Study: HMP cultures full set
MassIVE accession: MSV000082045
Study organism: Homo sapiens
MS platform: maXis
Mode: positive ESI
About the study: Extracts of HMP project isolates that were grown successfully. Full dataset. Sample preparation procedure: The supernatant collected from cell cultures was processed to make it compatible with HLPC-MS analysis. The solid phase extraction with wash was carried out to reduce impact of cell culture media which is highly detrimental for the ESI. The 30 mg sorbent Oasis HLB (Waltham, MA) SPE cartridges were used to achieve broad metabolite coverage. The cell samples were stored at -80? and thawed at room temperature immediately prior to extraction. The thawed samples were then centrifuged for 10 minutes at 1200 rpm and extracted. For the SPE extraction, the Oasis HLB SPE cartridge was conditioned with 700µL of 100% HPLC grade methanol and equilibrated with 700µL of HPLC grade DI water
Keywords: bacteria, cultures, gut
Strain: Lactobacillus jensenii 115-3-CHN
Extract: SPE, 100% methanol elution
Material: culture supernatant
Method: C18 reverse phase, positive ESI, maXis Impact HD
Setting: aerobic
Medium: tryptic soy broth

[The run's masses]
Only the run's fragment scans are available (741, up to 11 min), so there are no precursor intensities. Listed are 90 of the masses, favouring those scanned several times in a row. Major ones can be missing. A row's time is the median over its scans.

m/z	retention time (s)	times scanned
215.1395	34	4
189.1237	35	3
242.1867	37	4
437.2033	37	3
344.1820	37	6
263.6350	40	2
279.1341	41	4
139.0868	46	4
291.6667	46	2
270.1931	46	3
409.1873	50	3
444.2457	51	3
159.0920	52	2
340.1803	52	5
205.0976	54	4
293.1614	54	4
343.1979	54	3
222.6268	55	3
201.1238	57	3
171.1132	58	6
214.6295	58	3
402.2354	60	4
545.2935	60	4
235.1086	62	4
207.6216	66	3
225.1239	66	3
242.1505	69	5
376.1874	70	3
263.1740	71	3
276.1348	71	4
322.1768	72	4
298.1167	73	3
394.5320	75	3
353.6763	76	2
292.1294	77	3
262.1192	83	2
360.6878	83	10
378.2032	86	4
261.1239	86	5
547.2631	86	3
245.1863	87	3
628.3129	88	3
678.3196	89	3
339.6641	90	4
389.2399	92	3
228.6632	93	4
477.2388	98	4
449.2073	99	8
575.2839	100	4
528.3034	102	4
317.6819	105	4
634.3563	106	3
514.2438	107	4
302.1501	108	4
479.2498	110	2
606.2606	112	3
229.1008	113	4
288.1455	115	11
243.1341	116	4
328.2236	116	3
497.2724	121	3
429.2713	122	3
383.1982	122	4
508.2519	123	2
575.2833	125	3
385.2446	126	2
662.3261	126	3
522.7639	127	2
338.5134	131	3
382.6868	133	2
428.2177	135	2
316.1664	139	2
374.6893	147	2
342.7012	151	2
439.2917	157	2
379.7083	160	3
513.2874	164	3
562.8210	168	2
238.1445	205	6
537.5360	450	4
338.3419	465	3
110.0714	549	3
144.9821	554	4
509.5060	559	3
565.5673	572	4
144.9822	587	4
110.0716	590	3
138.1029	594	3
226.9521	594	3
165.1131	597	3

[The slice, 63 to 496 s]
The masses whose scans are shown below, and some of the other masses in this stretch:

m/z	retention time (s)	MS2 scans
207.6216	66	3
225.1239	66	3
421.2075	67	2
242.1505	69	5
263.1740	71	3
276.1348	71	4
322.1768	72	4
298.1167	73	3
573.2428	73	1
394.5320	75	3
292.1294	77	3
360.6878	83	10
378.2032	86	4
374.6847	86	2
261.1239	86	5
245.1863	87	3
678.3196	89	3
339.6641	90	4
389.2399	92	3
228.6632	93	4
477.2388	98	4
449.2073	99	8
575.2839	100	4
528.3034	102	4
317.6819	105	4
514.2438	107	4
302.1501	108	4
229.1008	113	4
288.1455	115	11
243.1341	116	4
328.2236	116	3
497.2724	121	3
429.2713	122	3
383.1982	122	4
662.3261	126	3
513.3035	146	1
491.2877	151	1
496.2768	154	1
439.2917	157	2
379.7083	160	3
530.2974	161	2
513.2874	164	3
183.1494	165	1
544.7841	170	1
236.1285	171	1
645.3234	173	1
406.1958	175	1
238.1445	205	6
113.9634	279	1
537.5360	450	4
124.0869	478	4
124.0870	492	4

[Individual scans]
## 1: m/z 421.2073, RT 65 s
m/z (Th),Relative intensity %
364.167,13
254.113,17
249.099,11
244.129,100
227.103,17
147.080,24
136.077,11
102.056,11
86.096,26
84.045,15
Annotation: Fragments with one fitting formula: 102.056 C4H8NO2+, 86.096 C5H12N+, 84.045 C4H6NO+.

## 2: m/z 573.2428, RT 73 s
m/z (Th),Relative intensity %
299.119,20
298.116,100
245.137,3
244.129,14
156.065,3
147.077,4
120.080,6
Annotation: [2M+Na]+ of C14H17N3O3; a weak lead is Cyclo(S-Phe-S-Gln), NC(=O)CCC1NC(=O)C(Cc2ccccc2)NC1=O or something close to it. Another ion of the same compound would help confirm this.

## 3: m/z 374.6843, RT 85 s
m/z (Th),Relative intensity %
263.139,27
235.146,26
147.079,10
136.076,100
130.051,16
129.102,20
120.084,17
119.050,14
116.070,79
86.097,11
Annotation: Fragments with one fitting formula: 116.070 C5H10NO2+, 86.097 C5H12N+.

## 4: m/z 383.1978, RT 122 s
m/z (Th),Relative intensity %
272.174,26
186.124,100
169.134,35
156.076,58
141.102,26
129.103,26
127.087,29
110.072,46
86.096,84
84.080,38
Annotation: Fragments with one fitting formula: 169.134 C9H17N2O+, 129.103 C6H13N2O+, 127.087 C6H11N2O+, 86.096 C5H12N+, 84.080 C5H10N+.

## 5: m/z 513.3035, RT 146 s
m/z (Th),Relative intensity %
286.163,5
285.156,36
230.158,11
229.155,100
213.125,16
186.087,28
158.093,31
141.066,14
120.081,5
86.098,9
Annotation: Assigned ions: 285.156 C12H21N4O4+, 229.155 C11H21N2O3+. Ion C23H41N6O7+, likely [M+H]+ of C23H40N6O7; structure open.

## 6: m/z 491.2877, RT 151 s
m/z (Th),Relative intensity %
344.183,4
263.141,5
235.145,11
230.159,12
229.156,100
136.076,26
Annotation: Ion C25H39N4O6+, likely [M+H]+ of C25H38N4O6; structure open. Likely class: Carboxylic acids and derivatives.
Candidates for C25H38N4O6 [M+H]+, with the chance of each: 0.46 tyrosyl-l-valyl-l-prolyl-l-leucine, CC(C)CC(NC(=O)C1CCCN1C(=O)C(NC(=O)C(N)Cc1ccc(O)cc1)C(C)C)C(=O)O; 0.09 CCC(C)C(NC(=O)C1CCCN1C(=O)C(NC(=O)C(N)Cc1ccc(O)cc1)C(C)C)C(=O)O (in silico); 0.45 something else

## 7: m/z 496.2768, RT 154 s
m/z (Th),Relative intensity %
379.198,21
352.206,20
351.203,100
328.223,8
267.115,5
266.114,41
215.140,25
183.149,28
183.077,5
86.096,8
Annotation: Assigned product ions: 379.198 C18H27N4O5+, 328.223 C16H30N3O4+, 215.140 C10H19N2O3+, 183.149 C10H19N2O+, 183.077 C8H11N2O3+, 86.096 C5H12N+. Ion C23H38N5O7+, likely [M+H]+ of C23H37N5O7; structure open. Likely class: Polypeptides.
Candidates for C23H37N5O7 [M+H]+, with the chance of each: 0.15 CCC(C)C(NC(=O)C1CCCN1C(=O)CNC(=O)C1CCC(=O)N1)C(=O)NC(C(=O)O)C(C)C (in silico); 0.04 CC(C)CC(NC(=O)C1CCCN1C(=O)CNC(=O)C1CCC(=O)N1)C(=O)NC(C(=O)O)C(C)C (in silico); 0.81 something else

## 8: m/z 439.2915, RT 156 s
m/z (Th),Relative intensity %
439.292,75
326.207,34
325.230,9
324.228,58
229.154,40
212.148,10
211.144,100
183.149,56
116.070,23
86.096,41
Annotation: Assigned product ions: 324.228 C17H30N3O3+, 211.144 C11H19N2O2+, 183.149 C10H19N2O+. Ion C22H39N4O5+, likely [M+H]+ of C22H38N4O5; structure open. Likely class: Polypeptides.
Candidates for C22H38N4O5 [M+H]+, with the chance of each: 0.07 CC(C)CC(N)C(=O)N1CCCC1C(=O)NC(CC(C)C)C(=O)N1CCCC1C(=O)O (in silico); 0.04 CCC(C)C(N)C(=O)N1CCCC1C(=O)NC(CC(C)C)C(=O)N1CCCC1C(=O)O (in silico); 0.03 CCC(C)C(NC(=O)C1CCCN1C(=O)C(N)CC(C)C)C(=O)N1CCCC1C(=O)O (in silico); 0.86 something else

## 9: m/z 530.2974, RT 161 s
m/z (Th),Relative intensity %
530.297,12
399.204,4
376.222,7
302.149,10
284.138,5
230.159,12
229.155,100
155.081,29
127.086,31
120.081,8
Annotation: Fragment formulas: 229.155 C11H21N2O3+, 127.086 C6H11N2O+. Ion C27H40N5O6+, likely [M+H]+ of C27H39N5O6; structure open. Likely class: Polypeptides.
Candidates for C27H39N5O6 [M+H]+, with the chance of each: 0.49 CCC(C)C(NC(=O)C1CCCN1C(=O)C(Cc1ccccc1)NC(=O)C1CCCN1C(=O)CN)C(=O)O; 0.21 CC(C)CC(NC(=O)C1CCCN1C(=O)C(Cc1ccccc1)NC(=O)C1CCCN1C(=O)CN)C(=O)O; 0.30 something else

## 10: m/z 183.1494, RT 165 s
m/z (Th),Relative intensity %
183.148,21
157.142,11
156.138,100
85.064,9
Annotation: Peaks explained: 156.138 C9H18NO+, 85.064 C5H9O+. Ion C10H19N2O+, likely [M+H]+ of C10H18N2O; structure open.

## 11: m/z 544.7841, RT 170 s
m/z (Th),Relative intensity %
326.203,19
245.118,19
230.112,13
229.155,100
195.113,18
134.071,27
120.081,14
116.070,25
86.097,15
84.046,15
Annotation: Fragments with one fitting formula: 120.081 C8H10N+, 116.070 C5H10NO2+, 86.097 C5H12N+.

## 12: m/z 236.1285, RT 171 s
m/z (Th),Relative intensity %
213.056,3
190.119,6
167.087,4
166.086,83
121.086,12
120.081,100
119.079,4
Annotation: Characteristic ions: 120.081 phenylalanine immonium. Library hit: Phe-C4:0; C13H17NO3; [M+H]+; CCCC(=O)NC(Cc1ccccc1)C(=O)O. A positional isomer or stereoisomer could give the same spectrum.

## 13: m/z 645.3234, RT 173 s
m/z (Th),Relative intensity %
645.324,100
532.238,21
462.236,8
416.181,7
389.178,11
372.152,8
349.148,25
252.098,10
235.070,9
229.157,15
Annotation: Ion formula probably C29H46N6NaO9+. This scan alone may not settle the call.

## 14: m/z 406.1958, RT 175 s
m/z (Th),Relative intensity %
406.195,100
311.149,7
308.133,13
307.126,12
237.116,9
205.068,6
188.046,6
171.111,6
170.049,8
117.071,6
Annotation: Ion formula probably C18H29N3NaO6+. Another ion of the same compound would help confirm this.

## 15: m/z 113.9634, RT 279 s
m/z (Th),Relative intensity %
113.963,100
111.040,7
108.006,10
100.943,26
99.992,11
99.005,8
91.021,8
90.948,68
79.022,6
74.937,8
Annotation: Likely inorganic or metal-containing ion.

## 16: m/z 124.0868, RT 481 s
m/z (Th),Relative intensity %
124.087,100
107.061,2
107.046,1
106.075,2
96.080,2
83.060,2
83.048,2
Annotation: Fragments: 107.061 C6H7N2+, 83.060 C4H7N2+. Ion formula C6H10N3+; adduct and structure open.

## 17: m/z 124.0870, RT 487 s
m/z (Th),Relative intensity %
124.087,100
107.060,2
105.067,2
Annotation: Ion C6H10N3+, likely [M+H]+ of C6H9N3; structure open. This scan alone may not settle the call.
Candidates for C6H9N3 [M+H]+, with the chance of each: 0.31 benzene-1,3,5-triamine, Nc1cc(N)cc(N)c1; 0.17 benzene-1,2,4-triamine, Nc1ccc(N)c(N)c1; 0.03 5-methyldiazepin-5-amine, CC1(N)C=CN=NC=C1; 0.49 something else

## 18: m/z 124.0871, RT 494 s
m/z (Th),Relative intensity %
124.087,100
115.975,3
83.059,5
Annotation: Ion formula C6H10N3+; adduct and structure open. This scan alone may not settle the call.

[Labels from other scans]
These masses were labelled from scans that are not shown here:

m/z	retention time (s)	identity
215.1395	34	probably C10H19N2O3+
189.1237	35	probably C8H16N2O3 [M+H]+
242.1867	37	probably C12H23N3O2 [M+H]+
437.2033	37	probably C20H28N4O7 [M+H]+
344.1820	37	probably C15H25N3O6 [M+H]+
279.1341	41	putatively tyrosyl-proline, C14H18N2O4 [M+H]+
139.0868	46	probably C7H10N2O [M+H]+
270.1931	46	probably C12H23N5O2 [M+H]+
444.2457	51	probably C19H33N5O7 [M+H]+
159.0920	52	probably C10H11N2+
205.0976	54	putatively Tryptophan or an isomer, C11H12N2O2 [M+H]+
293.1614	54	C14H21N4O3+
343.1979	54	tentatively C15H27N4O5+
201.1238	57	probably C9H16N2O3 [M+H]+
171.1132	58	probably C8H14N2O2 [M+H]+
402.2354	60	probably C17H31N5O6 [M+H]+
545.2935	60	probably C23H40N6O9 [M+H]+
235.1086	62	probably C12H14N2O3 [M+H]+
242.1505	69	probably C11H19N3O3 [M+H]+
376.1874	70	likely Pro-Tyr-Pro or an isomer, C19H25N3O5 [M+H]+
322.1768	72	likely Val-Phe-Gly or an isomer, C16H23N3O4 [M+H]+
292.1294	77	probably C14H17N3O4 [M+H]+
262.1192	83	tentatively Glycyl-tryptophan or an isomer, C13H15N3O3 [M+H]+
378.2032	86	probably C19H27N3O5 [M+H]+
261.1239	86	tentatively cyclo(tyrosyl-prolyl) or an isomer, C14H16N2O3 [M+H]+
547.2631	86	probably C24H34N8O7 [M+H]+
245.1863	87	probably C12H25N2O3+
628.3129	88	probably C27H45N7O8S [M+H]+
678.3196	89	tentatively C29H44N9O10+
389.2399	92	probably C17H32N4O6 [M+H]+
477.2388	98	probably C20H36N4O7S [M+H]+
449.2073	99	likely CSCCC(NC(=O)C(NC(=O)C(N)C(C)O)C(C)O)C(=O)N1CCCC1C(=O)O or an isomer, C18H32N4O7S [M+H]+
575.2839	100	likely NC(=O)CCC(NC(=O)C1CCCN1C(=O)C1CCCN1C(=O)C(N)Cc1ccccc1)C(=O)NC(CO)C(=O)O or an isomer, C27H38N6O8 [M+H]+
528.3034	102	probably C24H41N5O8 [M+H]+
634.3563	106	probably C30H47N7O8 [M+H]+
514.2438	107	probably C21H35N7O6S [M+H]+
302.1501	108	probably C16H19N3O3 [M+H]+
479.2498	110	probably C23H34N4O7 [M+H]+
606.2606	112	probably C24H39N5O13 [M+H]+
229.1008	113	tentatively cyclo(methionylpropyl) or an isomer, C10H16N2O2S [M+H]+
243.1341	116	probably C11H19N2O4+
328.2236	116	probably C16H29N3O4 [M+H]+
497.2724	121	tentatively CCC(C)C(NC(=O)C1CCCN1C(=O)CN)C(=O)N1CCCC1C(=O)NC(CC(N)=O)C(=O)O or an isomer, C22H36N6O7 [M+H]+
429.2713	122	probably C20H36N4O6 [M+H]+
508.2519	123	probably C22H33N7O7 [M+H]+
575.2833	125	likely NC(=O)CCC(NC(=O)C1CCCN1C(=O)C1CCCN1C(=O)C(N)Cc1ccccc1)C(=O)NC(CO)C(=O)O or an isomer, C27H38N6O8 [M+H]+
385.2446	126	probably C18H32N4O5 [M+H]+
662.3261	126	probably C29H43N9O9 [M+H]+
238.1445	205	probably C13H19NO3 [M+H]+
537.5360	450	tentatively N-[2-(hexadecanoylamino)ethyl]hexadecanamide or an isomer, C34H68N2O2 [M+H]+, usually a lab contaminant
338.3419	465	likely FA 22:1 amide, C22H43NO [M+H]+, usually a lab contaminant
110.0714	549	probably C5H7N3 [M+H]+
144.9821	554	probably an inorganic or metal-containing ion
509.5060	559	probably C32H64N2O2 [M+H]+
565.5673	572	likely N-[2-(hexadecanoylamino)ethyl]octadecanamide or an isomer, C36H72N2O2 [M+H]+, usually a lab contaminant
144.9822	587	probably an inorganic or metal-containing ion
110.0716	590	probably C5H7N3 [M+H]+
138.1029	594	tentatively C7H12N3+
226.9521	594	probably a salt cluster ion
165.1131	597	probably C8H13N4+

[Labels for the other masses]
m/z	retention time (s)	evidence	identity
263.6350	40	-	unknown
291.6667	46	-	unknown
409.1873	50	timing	probably [2M+H]+ of the molecule that gives 205.0976 (putatively Tryptophan or an isomer)
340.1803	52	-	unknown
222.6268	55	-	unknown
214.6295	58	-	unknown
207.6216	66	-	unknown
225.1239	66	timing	probably [M+H-NH3]+ of the molecule that gives 242.1505 (C11H19N3O3)
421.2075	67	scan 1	unknown
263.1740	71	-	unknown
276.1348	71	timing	probably [M+H]+ of the molecule that gives 573.2428 (tentatively Cyclo(S-Phe-S-Gln) or an isomer)
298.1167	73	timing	probably [M+Na]+ of the molecule that gives 573.2428 (tentatively Cyclo(S-Phe-S-Gln) or an isomer)
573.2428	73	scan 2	tentatively Cyclo(S-Phe-S-Gln) or an isomer, C14H17N3O3 [2M+Na]+
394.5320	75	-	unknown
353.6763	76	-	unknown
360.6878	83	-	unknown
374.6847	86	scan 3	unknown
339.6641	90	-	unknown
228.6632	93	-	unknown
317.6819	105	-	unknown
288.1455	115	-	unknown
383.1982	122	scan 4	unknown
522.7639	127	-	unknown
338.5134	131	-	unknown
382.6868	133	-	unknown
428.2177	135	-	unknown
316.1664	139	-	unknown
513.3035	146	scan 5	probably C23H40N6O7 [M+H]+
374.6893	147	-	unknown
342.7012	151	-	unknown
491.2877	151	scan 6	probably C25H38N4O6 [M+H]+
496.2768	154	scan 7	probably C23H37N5O7 [M+H]+
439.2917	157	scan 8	probably C22H38N4O5 [M+H]+
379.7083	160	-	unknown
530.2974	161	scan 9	probably C27H39N5O6 [M+H]+
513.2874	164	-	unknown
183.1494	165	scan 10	probably C10H18N2O [M+H]+
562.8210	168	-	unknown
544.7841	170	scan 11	unknown
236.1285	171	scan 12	putatively Phe-C4:0, C13H17NO3 [M+H]+
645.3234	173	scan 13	tentatively C29H46N6NaO9+
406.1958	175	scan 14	tentatively C18H29N3NaO6+
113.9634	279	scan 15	probably an inorganic or metal-containing ion
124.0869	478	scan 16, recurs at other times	C6H10N3+ (perhaps background, or a peak's tail)
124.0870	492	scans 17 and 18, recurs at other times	probably C6H9N3 [M+H]+ (perhaps background, or a peak's tail)

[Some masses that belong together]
- At 54 s, 2 masses probably come from one molecule, putatively Tryptophan or an isomer (C11H12N2O2): 205.0976 [M+H]+ and 409.1873 [2M+H]+.
- At 69 s, 2 masses probably come from one molecule, C11H19N3O3: 242.1505 [M+H]+ and 225.1239 [M+H-NH3]+.
- At 73 s, 3 masses probably come from one molecule, tentatively Cyclo(S-Phe-S-Gln) or an isomer (C14H17N3O3): 573.2428 [2M+Na]+, 276.1348 [M+H]+ and 298.1167 [M+Na]+.